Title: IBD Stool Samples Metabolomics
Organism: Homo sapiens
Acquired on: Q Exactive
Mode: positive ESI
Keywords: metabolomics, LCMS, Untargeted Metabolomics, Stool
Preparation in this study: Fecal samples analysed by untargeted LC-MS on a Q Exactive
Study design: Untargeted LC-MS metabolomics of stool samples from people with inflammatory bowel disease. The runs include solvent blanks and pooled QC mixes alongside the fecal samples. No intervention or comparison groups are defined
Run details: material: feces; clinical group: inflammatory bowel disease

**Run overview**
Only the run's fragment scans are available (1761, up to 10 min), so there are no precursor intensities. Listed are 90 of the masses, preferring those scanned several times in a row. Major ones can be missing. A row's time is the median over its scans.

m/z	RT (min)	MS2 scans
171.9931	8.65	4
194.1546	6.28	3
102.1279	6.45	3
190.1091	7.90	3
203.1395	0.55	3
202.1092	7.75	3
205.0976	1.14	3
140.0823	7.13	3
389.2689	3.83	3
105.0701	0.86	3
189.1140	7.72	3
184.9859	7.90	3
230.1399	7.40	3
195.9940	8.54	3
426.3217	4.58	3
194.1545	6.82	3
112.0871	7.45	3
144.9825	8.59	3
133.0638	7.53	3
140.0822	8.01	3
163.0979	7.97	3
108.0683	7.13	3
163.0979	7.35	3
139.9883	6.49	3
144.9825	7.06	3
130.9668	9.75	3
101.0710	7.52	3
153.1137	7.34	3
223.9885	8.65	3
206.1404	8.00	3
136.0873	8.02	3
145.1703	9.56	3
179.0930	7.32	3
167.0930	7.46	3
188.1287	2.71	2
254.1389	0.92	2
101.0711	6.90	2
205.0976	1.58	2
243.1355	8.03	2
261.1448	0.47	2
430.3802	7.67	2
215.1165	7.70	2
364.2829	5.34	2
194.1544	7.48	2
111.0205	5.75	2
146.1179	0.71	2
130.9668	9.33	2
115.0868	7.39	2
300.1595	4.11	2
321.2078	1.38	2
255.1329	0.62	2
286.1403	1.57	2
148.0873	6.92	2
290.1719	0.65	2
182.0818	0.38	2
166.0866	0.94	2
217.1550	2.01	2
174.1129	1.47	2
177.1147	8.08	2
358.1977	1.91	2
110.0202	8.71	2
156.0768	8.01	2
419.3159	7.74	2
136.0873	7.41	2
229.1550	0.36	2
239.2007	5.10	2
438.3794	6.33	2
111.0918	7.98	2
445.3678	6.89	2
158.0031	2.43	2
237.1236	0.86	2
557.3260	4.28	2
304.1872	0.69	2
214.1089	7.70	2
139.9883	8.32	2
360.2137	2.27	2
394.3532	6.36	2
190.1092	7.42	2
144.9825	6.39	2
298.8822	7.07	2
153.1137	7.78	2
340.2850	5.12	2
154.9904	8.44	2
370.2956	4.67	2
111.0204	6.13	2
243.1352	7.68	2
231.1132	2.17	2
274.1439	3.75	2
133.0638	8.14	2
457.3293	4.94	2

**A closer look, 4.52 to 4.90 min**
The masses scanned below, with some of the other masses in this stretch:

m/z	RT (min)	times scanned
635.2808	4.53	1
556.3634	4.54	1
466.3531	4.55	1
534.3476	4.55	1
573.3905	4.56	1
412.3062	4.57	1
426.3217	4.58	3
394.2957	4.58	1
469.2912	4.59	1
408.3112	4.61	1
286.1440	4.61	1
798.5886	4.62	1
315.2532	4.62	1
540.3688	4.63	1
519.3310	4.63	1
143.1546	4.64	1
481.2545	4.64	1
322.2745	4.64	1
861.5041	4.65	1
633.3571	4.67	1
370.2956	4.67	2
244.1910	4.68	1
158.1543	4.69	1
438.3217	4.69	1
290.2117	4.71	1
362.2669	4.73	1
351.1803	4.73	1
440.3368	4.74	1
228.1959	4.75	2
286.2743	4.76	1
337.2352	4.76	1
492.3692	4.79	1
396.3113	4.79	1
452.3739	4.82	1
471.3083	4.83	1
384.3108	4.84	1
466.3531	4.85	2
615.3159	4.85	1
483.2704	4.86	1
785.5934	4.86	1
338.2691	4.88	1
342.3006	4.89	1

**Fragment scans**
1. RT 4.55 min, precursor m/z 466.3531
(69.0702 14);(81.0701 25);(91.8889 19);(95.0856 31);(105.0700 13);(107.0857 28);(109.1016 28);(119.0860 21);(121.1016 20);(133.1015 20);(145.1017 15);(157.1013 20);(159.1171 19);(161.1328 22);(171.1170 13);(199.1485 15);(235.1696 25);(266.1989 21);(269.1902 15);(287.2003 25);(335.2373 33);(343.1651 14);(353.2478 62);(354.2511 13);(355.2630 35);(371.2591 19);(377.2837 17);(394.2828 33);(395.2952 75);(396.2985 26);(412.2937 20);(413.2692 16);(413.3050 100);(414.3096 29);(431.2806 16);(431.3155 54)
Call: Ion C27H48NO5+, likely [M+NH4]+ of C27H44O5; structure open. Estimated probability 0.95.
Structure candidates for C27H44O5 [M+NH4]+, most likely first: 7% C=CCC1C(O)C2C(CC(O)C3(C)C(C(C)CCC(=O)O)CCC23)C2(C)CCC(O)CC12; 6% CC(C)CC1(O)CC(C)C2C1C(=O)C1C3C(O)C(O)C4CC(O)CCC4(C)C3CCC12C; 5% C=CCOC(=O)CCC(C)C1CCC2C3C(O)CC4CC(O)CCC4(C)C3CC(O)C12C; 4% C=CCC1(O)CC2CC(O)CCC2(C)C2CC(O)C3(C)C(C(C)CCC(=O)O)CCC3C21; 78% something else
Peaks: m/z 69.0702 C5H9+; m/z 81.0701 C6H9+; m/z 95.0856 C7H11+; m/z 105.0700 C8H9+; m/z 107.0857 C8H11+; m/z 109.1016 C8H13+; m/z 119.0860 C9H11+; m/z 121.1016 C9H13+; m/z 133.1015 C10H13+; m/z 145.1017 C11H13+; m/z 157.1013 C12H13+; m/z 159.1171 C12H15+; m/z 161.1328 C12H17+; m/z 171.1170 C13H15+; m/z 199.1485 C15H19+; m/z 235.1696 C15H23O2+; m/z 335.2373 C24H31O+; m/z 353.2478 C24H33O2+; m/z 355.2630 C24H35O2+; m/z 371.2591 C24H35O3+; m/z 377.2837 C27H37O+; m/z 395.2952 C27H39O2+; m/z 413.3050 C27H41O3+ (2 H2O + NH3 lost); m/z 431.3155 C27H43O4+ (H2O + NH3 lost)

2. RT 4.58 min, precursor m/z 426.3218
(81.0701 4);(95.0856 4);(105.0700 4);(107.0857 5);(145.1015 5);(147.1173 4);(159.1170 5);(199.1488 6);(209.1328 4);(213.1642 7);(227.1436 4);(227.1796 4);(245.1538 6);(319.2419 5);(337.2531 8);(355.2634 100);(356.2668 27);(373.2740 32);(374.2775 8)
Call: Putatively cholic acid (C24H40O5, [M+NH4]+): CC(CCC(=O)O)C1CCC2C3C(O)CC4CC(O)CCC4(C)C3CC(O)C12C No standard was run, so an isomer is possible. (Lipids and lipid-like molecules / Steroids and steroid derivatives).
Peaks: m/z 81.0701 C6H9+; m/z 95.0856 C7H11+; m/z 105.0700 C8H9+; m/z 107.0857 C8H11+; m/z 145.1015 C11H13+; m/z 147.1173 C11H15+; m/z 159.1170 C12H15+; m/z 199.1488 C15H19+; m/z 209.1328 C16H17+; m/z 213.1642 C16H21+; m/z 227.1436 C16H19O+; m/z 227.1796 C17H23+; m/z 337.2531 C24H33O+; m/z 355.2634 C24H35O2+; m/z 373.2740 C24H37O3+ (2 H2O + NH3 lost)

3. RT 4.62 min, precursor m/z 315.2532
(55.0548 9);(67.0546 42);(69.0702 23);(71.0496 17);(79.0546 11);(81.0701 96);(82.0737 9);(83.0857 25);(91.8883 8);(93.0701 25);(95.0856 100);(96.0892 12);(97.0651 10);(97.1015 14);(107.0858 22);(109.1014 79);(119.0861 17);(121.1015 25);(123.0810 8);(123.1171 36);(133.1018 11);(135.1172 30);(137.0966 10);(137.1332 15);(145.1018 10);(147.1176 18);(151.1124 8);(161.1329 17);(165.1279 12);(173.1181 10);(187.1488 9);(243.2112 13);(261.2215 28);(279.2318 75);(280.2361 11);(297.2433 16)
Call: Ion C18H35O4+, likely [M+H]+ of C18H34O4; structure open. Estimated probability 0.80.
Structure candidates for C18H34O4 [M+H]+, most likely first: 10% 18-hydroxy-(9,10)-epoxy-octadecanoate, O=C(O)CCCCCCCC1OC1CCCCCCCCO; 90% something else
Peaks: m/z 55.0548 C4H7+; m/z 67.0546 C5H7+; m/z 69.0702 C5H9+; m/z 71.0496 C4H7O+; m/z 79.0546 C6H7+; m/z 81.0701 C6H9+; m/z 83.0857 C6H11+; m/z 93.0701 C7H9+; m/z 95.0856 C7H11+; m/z 97.0651 C6H9O+; m/z 97.1015 C7H13+; m/z 107.0858 C8H11+; m/z 109.1014 C8H13+; m/z 119.0861 C9H11+; m/z 121.1015 C9H13+; m/z 123.0810 C8H11O+; m/z 123.1171 C9H15+ (C9H20O4 lost); m/z 133.1018 C10H13+; m/z 135.1172 C10H15+; m/z 137.0966 C9H13O+; m/z 137.1332 C10H17+ (C8H18O4 lost); m/z 145.1018 C11H13+; m/z 147.1176 C11H15+; m/z 151.1124 C10H15O+; m/z 161.1329 C12H17+; m/z 165.1279 C11H17O+; m/z 173.1181 C9H17O3+ (C9H18O lost); m/z 243.2112 C18H27+; m/z 261.2215 C18H29O+ (3 H2O lost); m/z 279.2318 C18H31O2+ (2 H2O lost); m/z 297.2433 C18H33O3+ (H2O lost)

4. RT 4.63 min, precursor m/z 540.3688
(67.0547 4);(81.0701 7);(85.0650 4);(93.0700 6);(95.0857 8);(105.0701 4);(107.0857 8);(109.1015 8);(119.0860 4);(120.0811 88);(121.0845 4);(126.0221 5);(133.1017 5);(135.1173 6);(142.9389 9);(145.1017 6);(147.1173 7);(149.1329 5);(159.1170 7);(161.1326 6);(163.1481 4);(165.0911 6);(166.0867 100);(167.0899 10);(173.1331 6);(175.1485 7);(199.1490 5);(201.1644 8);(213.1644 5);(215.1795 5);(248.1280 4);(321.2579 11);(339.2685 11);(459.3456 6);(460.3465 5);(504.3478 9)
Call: Tentative: Phenylalanine conjugated chenodeoxycholic acid (C33H49NO5, [M+H]+), CC(CCC(=O)NC(Cc1ccccc1)C(=O)O)C1CCC2C3C(O)CC4CC(O)CCC4(C)C3CCC12C, or a close isomer. Could also be Phe-HDCA (CC(CCC(=O)NC(Cc1ccccc1)C(=O)O)C1CCC2C3CC(O)C4CC(O)CCC4(C)C3CCC12C). (Lipids and lipid-like molecules > Steroids and steroid derivatives).
Peaks: m/z 81.0701 C6H9+; m/z 85.0650 C5H9O+; m/z 93.0700 C7H9+; m/z 95.0857 C7H11+; m/z 105.0701 C8H9+; m/z 107.0857 C8H11+; m/z 109.1015 C8H13+; m/z 119.0860 C9H11+; m/z 120.0811 C8H10N+; m/z 133.1017 C10H13+; m/z 135.1173 C10H15+; m/z 145.1017 C11H13+; m/z 147.1173 C11H15+; m/z 149.1329 C11H17+; m/z 159.1170 C12H15+; m/z 161.1326 C12H17+; m/z 163.1481 C12H19+; m/z 166.0867 C9H12NO2+; m/z 173.1331 C13H17+; m/z 175.1485 C13H19+; m/z 199.1490 C15H19+; m/z 201.1644 C15H21+; m/z 213.1644 C16H21+; m/z 215.1795 C16H23+; m/z 248.1280 C14H18NO3+; m/z 321.2579 C24H33+; m/z 339.2685 C24H35O+; m/z 504.3478 C33H46NO3+ (2 H2O lost)

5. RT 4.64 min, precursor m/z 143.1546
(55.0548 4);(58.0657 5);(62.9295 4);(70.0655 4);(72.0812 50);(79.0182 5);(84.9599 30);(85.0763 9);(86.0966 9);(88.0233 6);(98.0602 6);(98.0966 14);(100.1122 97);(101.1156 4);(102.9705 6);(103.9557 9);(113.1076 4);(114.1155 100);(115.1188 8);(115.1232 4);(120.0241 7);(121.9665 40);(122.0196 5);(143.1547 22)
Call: Ion formula C8H19N2+; adduct and structure open. Estimated probability 0.90.
Peaks: m/z 58.0657 C3H8N+ (C5H11N lost); m/z 72.0812 C4H10N+ (C4H9N lost); m/z 85.0763 C4H9N2+ (C4H10 lost); m/z 86.0966 C5H12N+ (C3H7N lost); m/z 98.0966 C6H12N+ (C2H7N lost); m/z 100.1122 C6H14N+ (C2H5N lost); m/z 113.1076 C6H13N2+ (C2H6 lost); m/z 143.1547 C8H19N2+ (precursor)

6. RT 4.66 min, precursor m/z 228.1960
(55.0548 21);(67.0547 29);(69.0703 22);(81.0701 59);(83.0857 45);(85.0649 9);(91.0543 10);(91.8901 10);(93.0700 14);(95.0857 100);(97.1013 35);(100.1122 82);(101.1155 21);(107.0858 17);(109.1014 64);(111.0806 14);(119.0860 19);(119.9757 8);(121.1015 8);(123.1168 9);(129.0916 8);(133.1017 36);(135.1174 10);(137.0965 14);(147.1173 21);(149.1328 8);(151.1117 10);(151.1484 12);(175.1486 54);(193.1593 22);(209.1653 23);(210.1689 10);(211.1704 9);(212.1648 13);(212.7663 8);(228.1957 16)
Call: Ion formula C13H26NO2+; adduct and structure open. Estimated probability 0.98.
Peaks: m/z 55.0548 C4H7+ (C9H19NO2 lost); m/z 67.0547 C5H7+ (C8H19NO2 lost); m/z 69.0703 C5H9+ (C8H17NO2 lost); m/z 81.0701 C6H9+ (C7H17NO2 lost); m/z 83.0857 C6H11+ (C7H15NO2 lost); m/z 85.0649 C5H9O+ (C8H17NO lost); m/z 91.0543 C7H7+; m/z 93.0700 C7H9+; m/z 95.0857 C7H11+ (C6H15NO2 lost); m/z 97.1013 C7H13+ (C6H13NO2 lost); m/z 100.1122 C6H14N+ (C7H12O2 lost); m/z 107.0858 C8H11+; m/z 109.1014 C8H13+ (C5H13NO2 lost); m/z 111.0806 C7H11O+ (C6H15NO lost); m/z 119.0860 C9H11+; m/z 121.1015 C9H13+; m/z 123.1168 C9H15+ (C4H11NO2 lost); m/z 129.0916 C7H13O2+ (C6H13N lost); m/z 133.1017 C10H13+; m/z 135.1174 C10H15+; m/z 147.1173 C11H15+; m/z 149.1328 C11H17+; m/z 151.1117 C10H15O+; m/z 151.1484 C11H19+ (C2H7NO2 lost); m/z 175.1486 C13H19+ (2 H2O + NH3 lost); m/z 193.1593 C13H21O+ (H2O + NH3 lost); m/z 211.1704 C13H23O2+ (NH3 lost); m/z 212.1648 C12H22NO2+ (CH4 lost); m/z 228.1957 C13H26NO2+ (precursor)

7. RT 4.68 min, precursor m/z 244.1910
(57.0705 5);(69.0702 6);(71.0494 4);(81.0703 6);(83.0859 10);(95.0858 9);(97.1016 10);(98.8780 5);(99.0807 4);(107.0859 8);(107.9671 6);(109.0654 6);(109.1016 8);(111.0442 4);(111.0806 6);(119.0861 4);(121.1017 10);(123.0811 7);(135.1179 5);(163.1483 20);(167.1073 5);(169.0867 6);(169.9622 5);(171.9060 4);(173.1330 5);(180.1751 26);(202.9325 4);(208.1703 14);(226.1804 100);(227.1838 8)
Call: Ion C13H26NO3+, likely [M+H]+ of C13H25NO3; structure open. Estimated probability 0.94. Class: Fatty Acyls.
Structure candidates for C13H25NO3 [M+H]+, most likely first: 21% 13-amino-13-oxotridecanoic acid, NC(=O)CCCCCCCCCCCC(=O)O (in silico); 79% something else
Peaks: m/z 57.0705 C4H9+ (C9H17NO3 lost); m/z 69.0702 C5H9+ (C8H17NO3 lost); m/z 71.0494 C4H7O+ (C9H19NO2 lost); m/z 81.0703 C6H9+ (C7H17NO3 lost); m/z 83.0859 C6H11+ (C7H15NO3 lost); m/z 95.0858 C7H11+ (C6H15NO3 lost); m/z 97.1016 C7H13+ (C6H13NO3 lost); m/z 107.0859 C8H11+; m/z 109.0654 C7H9O+; m/z 109.1016 C8H13+ (C5H13NO3 lost); m/z 111.0442 C6H7O2+; m/z 111.0806 C7H11O+ (C6H15NO2 lost); m/z 119.0861 C9H11+; m/z 121.1017 C9H13+; m/z 123.0811 C8H11O+; m/z 135.1179 C10H15+; m/z 163.1483 C12H19+; m/z 167.1073 C10H15O2+; m/z 173.1330 C13H17+; m/z 180.1751 C12H22N+ (CH2O2 + H2O lost); m/z 208.1703 C13H22NO+ (2 H2O lost); m/z 226.1804 C13H24NO2+ (H2O lost)

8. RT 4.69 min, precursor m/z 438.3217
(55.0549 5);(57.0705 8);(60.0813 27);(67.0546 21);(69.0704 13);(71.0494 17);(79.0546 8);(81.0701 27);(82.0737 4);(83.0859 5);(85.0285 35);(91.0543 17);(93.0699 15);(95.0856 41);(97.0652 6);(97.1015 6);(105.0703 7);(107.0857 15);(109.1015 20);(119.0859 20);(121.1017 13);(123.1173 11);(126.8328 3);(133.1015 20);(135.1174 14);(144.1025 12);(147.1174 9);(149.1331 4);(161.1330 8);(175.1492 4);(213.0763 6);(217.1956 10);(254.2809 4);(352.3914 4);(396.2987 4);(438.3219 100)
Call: [M+H]+ of CAR 18:3;O, C25H43NO5 (rule-based lipid annotation). The places of the oxygens and of any double bond are not determined.
Peaks: m/z 55.0549 C4H7+; m/z 57.0705 C4H9+; m/z 60.0813 C3H10N+; m/z 67.0546 C5H7+; m/z 69.0704 C5H9+; m/z 71.0494 C4H7O+; m/z 79.0546 C6H7+; m/z 81.0701 C6H9+; m/z 83.0859 C6H11+; m/z 85.0285 C4H5O2+; m/z 91.0543 C7H7+; m/z 93.0699 C7H9+; m/z 95.0856 C7H11+; m/z 97.0652 C6H9O+; m/z 97.1015 C7H13+; m/z 105.0703 C8H9+; m/z 107.0857 C8H11+; m/z 109.1015 C8H13+; m/z 119.0859 C9H11+; m/z 121.1017 C9H13+; m/z 123.1173 C9H15+; m/z 133.1015 C10H13+; m/z 135.1174 C10H15+; m/z 144.1025 C7H14NO2+; m/z 147.1174 C11H15+; m/z 149.1331 C11H17+; m/z 161.1330 C12H17+; m/z 175.1492 C13H19+; m/z 213.0763 C10H13O5+; m/z 217.1956 C16H25+; m/z 438.3219 C25H44NO5+ (precursor)

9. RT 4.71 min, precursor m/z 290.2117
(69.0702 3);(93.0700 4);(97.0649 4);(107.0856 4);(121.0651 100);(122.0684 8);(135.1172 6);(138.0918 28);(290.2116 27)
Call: Ion formula C18H28NO2+; adduct and structure open. Estimated probability 1.00.
Peaks: m/z 121.0651 C8H9O+ (C10H19NO lost); m/z 135.1172 C10H15+ (C8H13NO2 lost); m/z 138.0918 C8H12NO+ (C10H16O lost); m/z 290.2116 C18H28NO2+ (precursor)

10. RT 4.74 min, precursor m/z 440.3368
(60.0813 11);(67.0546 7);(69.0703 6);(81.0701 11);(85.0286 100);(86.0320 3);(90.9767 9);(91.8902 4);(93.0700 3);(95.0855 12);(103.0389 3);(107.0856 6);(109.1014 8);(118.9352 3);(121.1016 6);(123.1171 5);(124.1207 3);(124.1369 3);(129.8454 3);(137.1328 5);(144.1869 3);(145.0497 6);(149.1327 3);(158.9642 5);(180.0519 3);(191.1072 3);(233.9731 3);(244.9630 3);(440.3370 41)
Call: [M+H]+ of CAR 18:2;O, C25H45NO5 (rule-based lipid annotation).
Peaks: m/z 60.0813 C3H10N+; m/z 67.0546 C5H7+; m/z 69.0703 C5H9+; m/z 81.0701 C6H9+; m/z 85.0286 C4H5O2+; m/z 95.0855 C7H11+; m/z 107.0856 C8H11+; m/z 109.1014 C8H13+; m/z 121.1016 C9H13+; m/z 123.1171 C9H15+; m/z 137.1328 C10H17+; m/z 145.0497 C6H9O4+; m/z 440.3370 C25H46NO5+ (precursor)

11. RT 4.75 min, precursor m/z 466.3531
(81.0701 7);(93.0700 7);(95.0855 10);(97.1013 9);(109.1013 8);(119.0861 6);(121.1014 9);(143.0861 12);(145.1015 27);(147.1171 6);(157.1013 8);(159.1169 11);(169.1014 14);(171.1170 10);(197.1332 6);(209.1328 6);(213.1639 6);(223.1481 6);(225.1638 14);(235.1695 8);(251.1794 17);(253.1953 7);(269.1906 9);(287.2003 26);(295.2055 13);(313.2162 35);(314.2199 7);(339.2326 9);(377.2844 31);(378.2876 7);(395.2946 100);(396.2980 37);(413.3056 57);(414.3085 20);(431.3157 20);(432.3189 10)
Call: Ion C27H48NO5+, likely [M+NH4]+ of C27H44O5; structure open. Estimated probability 0.98. Class: Steroids and steroid derivatives.
Structure candidates for C27H44O5 [M+NH4]+, most likely first: 15% 3alpha,12alpha-Dihydroxy-7-oxo-5beta-cholestan-26-oic acid, CC(CCCC(C)C1CCC2C3C(=O)CC4CC(O)CCC4(C)C3CC(O)C12C)C(=O)O; 4% CC1(C)CCC(C(C)(O)C2CCC3(O)C4=CCC5CC(O)C(O)CC5(C)C4CCC23C)O1; 81% something else
Peaks: m/z 81.0701 C6H9+; m/z 93.0700 C7H9+; m/z 95.0855 C7H11+; m/z 97.1013 C7H13+; m/z 109.1013 C8H13+; m/z 119.0861 C9H11+; m/z 121.1014 C9H13+; m/z 143.0861 C11H11+; m/z 145.1015 C11H13+; m/z 147.1171 C11H15+; m/z 157.1013 C12H13+; m/z 159.1169 C12H15+; m/z 169.1014 C13H13+; m/z 171.1170 C13H15+; m/z 197.1332 C15H17+; m/z 209.1328 C16H17+; m/z 213.1639 C16H21+; m/z 223.1481 C17H19+; m/z 225.1638 C17H21+; m/z 235.1695 C15H23O2+; m/z 251.1794 C19H23+; m/z 253.1953 C19H25+; m/z 377.2844 C27H37O+; m/z 395.2946 C27H39O2+; m/z 413.3056 C27H41O3+ (2 H2O + NH3 lost); m/z 431.3157 C27H43O4+ (H2O + NH3 lost)

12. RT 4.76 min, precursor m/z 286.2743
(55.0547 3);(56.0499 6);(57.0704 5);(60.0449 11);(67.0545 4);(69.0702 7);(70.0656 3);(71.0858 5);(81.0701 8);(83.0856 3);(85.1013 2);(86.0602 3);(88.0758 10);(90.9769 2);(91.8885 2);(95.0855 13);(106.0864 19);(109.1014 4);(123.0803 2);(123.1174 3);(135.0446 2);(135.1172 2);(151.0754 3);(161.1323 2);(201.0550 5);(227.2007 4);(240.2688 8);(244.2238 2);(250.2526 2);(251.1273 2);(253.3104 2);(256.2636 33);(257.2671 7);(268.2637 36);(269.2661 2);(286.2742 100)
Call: Ion C17H36NO2+, likely [M+H]+ of C17H35NO2; structure open. Estimated probability 0.72.
Peaks: m/z 55.0547 C4H7+; m/z 56.0499 C3H6N+; m/z 57.0704 C4H9+; m/z 60.0449 C2H6NO+; m/z 67.0545 C5H7+; m/z 69.0702 C5H9+; m/z 70.0656 C4H8N+; m/z 71.0858 C5H11+; m/z 81.0701 C6H9+; m/z 83.0856 C6H11+; m/z 85.1013 C6H13+; m/z 86.0602 C4H8NO+; m/z 88.0758 C4H10NO+ (C13H26O lost); m/z 95.0855 C7H11+; m/z 106.0864 C4H12NO2+ (C13H24 lost); m/z 109.1014 C8H13+; m/z 123.0803 C8H11O+; m/z 123.1174 C9H15+; m/z 135.1172 C10H15+; m/z 227.2007 C14H27O2+ (C3H9N lost); m/z 240.2688 C16H34N+ (CH2O2 lost); m/z 250.2526 C17H32N+ (2 H2O lost); m/z 256.2636 C16H34NO+ (CH2O lost); m/z 268.2637 C17H34NO+ (H2O lost); m/z 286.2742 C17H36NO2+ (precursor)

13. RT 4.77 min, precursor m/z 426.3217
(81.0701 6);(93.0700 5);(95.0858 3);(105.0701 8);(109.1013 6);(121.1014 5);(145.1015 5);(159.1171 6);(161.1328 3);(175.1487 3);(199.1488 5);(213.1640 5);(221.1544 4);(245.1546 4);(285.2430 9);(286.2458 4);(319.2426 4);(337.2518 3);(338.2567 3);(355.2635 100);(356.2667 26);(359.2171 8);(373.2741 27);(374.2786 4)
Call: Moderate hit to cholic acid, CC(CCC(=O)O)C1CCC2C3C(O)CC4CC(O)CCC4(C)C3CC(O)C12C; C24H40O5 as [M+NH4]+. The formula is firmer than the structure. Compound class: Lipids and lipid-like molecules / Steroids and steroid derivatives.
Peaks: m/z 81.0701 C6H9+; m/z 93.0700 C7H9+; m/z 95.0858 C7H11+; m/z 105.0701 C8H9+; m/z 121.1014 C9H13+; m/z 145.1015 C11H13+; m/z 159.1171 C12H15+; m/z 161.1328 C12H17+; m/z 199.1488 C15H19+; m/z 213.1640 C16H21+; m/z 355.2635 C24H35O2+; m/z 373.2741 C24H37O3+ (2 H2O + NH3 lost)

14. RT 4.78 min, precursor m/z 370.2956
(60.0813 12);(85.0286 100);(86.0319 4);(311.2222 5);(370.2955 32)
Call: Lipid: CAR 14:1 (C21H39NO4, [M+H]+). The chain is known only by its carbons and double bonds.
Peaks: m/z 60.0813 C3H10N+; m/z 85.0286 C4H5O2+; m/z 311.2222 C18H31O4+ (C3H9N lost); m/z 370.2955 C21H40NO4+ (precursor)

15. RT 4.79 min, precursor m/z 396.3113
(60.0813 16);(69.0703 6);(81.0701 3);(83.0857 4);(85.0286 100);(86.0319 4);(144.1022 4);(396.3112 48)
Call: acylcarnitine; CAR 16:2; C23H41NO4; [M+H]+.
Peaks: m/z 60.0813 C3H10N+; m/z 69.0703 C5H9+; m/z 85.0286 C4H5O2+; m/z 144.1022 C7H14NO2+; m/z 396.3112 C23H42NO4+ (precursor)

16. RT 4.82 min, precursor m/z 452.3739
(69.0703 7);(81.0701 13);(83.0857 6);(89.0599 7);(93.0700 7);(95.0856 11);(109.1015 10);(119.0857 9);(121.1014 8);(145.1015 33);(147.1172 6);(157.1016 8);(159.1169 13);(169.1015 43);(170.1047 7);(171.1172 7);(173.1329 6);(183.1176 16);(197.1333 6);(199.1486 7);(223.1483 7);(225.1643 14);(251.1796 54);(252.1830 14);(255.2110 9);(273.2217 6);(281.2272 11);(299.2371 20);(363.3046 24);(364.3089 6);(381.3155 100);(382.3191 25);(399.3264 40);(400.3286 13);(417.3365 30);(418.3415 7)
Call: Ion C27H50NO4+, likely [M+NH4]+ of C27H46O4; structure open. Estimated probability 0.91. Class: Steroids and steroid derivatives.
Structure candidates for C27H46O4 [M+NH4]+, most likely first: 8% CC(CO)CCCC(C)C1CCC2C3C(O)C=C4CC(O)CCC4(C)C3CC(O)C12C; 5% 5-Cholestene-3beta,7alpha,12alpha,25-tetrol, CC(CCCC(C)(C)O)C1CCC2C3C(O)C=C4CC(O)CCC4(C)C3CC(O)C12C; 87% something else
Peaks: m/z 69.0703 C5H9+; m/z 81.0701 C6H9+; m/z 83.0857 C6H11+; m/z 93.0700 C7H9+; m/z 95.0856 C7H11+; m/z 109.1015 C8H13+; m/z 119.0857 C9H11+; m/z 121.1014 C9H13+; m/z 145.1015 C11H13+; m/z 147.1172 C11H15+; m/z 157.1016 C12H13+; m/z 159.1169 C12H15+; m/z 169.1015 C13H13+; m/z 171.1172 C13H15+; m/z 173.1329 C13H17+; m/z 183.1176 C14H15+; m/z 197.1333 C15H17+; m/z 199.1486 C15H19+; m/z 223.1483 C17H19+; m/z 225.1643 C17H21+; m/z 363.3046 C27H39+; m/z 381.3155 C27H41O+; m/z 399.3264 C27H43O2+ (2 H2O + NH3 lost); m/z 417.3365 C27H45O3+ (H2O + NH3 lost)

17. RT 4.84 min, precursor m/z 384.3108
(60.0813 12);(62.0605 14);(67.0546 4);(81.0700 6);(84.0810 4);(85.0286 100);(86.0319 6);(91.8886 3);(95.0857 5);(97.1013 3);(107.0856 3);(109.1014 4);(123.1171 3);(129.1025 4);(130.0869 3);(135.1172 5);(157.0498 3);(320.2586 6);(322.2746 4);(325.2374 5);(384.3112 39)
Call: Level 3: CAR 15:1 | C22H41NO4 | [M+H]+.
Peaks: m/z 60.0813 C3H10N+; m/z 62.0605 C2H8NO+; m/z 81.0700 C6H9+; m/z 84.0810 C5H10N+; m/z 85.0286 C4H5O2+; m/z 95.0857 C7H11+; m/z 135.1172 C10H15+; m/z 320.2586 C20H34NO2+; m/z 322.2746 C20H36NO2+ (C2H6O2 lost); m/z 325.2374 C19H33O4+ (C3H9N lost); m/z 384.3112 C22H42NO4+ (precursor)

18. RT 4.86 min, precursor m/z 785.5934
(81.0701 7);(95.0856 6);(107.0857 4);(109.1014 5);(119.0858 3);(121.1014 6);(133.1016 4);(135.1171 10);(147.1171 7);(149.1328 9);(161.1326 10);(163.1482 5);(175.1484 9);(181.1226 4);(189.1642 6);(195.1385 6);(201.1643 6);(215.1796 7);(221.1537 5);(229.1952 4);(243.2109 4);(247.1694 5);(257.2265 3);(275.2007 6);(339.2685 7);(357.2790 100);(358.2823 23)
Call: Ion formula C48H81O8+; adduct and structure open. Estimated probability 1.00. Class: Steroids and steroid derivatives.
Peaks: m/z 81.0701 C6H9+; m/z 95.0856 C7H11+; m/z 107.0857 C8H11+; m/z 109.1014 C8H13+; m/z 121.1014 C9H13+; m/z 133.1016 C10H13+; m/z 135.1171 C10H15+; m/z 147.1171 C11H15+; m/z 149.1328 C11H17+; m/z 161.1326 C12H17+; m/z 163.1482 C12H19+; m/z 175.1484 C13H19+; m/z 189.1642 C14H21+; m/z 195.1385 C12H19O2+; m/z 201.1643 C15H21+; m/z 215.1796 C16H23+; m/z 221.1537 C14H21O2+; m/z 243.2109 C18H27+; m/z 247.1694 C16H23O2+; m/z 275.2007 C18H27O2+; m/z 339.2685 C24H35O+; m/z 357.2790 C24H37O2+

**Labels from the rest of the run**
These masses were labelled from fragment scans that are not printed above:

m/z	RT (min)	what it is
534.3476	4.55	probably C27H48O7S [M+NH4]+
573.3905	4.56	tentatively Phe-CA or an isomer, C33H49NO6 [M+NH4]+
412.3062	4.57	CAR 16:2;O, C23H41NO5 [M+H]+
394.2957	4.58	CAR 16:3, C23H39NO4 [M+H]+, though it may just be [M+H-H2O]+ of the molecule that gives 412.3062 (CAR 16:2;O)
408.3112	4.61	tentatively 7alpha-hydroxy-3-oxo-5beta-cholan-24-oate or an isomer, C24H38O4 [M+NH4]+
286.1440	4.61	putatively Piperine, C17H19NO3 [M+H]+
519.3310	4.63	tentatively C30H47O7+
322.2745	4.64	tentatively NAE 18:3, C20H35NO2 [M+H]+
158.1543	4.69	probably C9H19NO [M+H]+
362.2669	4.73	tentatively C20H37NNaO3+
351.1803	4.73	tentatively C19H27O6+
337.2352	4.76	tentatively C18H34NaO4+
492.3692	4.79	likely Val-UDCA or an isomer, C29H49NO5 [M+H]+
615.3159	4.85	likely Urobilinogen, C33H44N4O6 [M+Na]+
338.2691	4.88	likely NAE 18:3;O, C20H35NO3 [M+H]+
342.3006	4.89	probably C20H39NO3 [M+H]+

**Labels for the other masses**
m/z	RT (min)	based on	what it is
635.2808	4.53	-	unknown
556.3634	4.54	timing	probably [M+H]+ of the molecule that gives 573.3905 (tentatively Phe-CA or an isomer)
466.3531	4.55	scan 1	probably C27H44O5 [M+NH4]+
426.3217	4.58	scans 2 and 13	putatively cholic acid, C24H40O5 [M+NH4]+
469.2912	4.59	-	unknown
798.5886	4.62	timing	probably [2M+NH4]+ of the molecule that gives 408.3112 (tentatively 7alpha-hydroxy-3-oxo-5beta-cholan-24-oate or an isomer)
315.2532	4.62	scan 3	probably C18H34O4 [M+H]+
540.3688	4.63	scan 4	tentatively Phenylalanine conjugated chenodeoxycholic acid or an isomer, C33H49NO5 [M+H]+
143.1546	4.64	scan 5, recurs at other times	C8H19N2+ (perhaps background, or a peak's tail)
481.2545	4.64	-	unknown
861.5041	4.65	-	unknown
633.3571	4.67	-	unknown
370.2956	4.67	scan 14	CAR 14:1, C21H39NO4 [M+H]+
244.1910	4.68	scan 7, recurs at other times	probably C13H25NO3 [M+H]+ (perhaps background, or a peak's tail)
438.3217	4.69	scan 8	CAR 18:3;O, C25H43NO5 [M+H]+
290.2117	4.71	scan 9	C18H28NO2+
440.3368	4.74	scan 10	CAR 18:2;O, C25H45NO5 [M+H]+
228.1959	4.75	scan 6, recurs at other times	C13H26NO2+ (perhaps background, or a peak's tail)
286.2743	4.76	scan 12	probably C17H35NO2 [M+H]+
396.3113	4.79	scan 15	CAR 16:2, C23H41NO4 [M+H]+
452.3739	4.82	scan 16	probably C27H46O4 [M+NH4]+
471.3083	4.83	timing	probably [M+Na]+ of the molecule that gives 466.3531 (C27H44O5)
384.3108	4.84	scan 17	CAR 15:1, C22H41NO4 [M+H]+
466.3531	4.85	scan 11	probably C27H44O5 [M+NH4]+
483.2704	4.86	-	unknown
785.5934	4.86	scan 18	C48H81O8+

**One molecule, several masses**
- At 4.56 min, 2 masses probably come from one molecule, tentatively Phe-CA or an isomer (C33H49NO6): 573.3905 [M+NH4]+ and 556.3634 [M+H]+.
- At 4.61 min, 2 masses probably come from one molecule, tentatively 7alpha-hydroxy-3-oxo-5beta-cholan-24-oate or an isomer (C24H38O4): 408.3112 [M+NH4]+ and 798.5886 [2M+NH4]+.
- At 4.85 min, 2 masses probably come from one molecule, C27H44O5: 466.3531 [M+NH4]+ and 471.3083 [M+Na]+.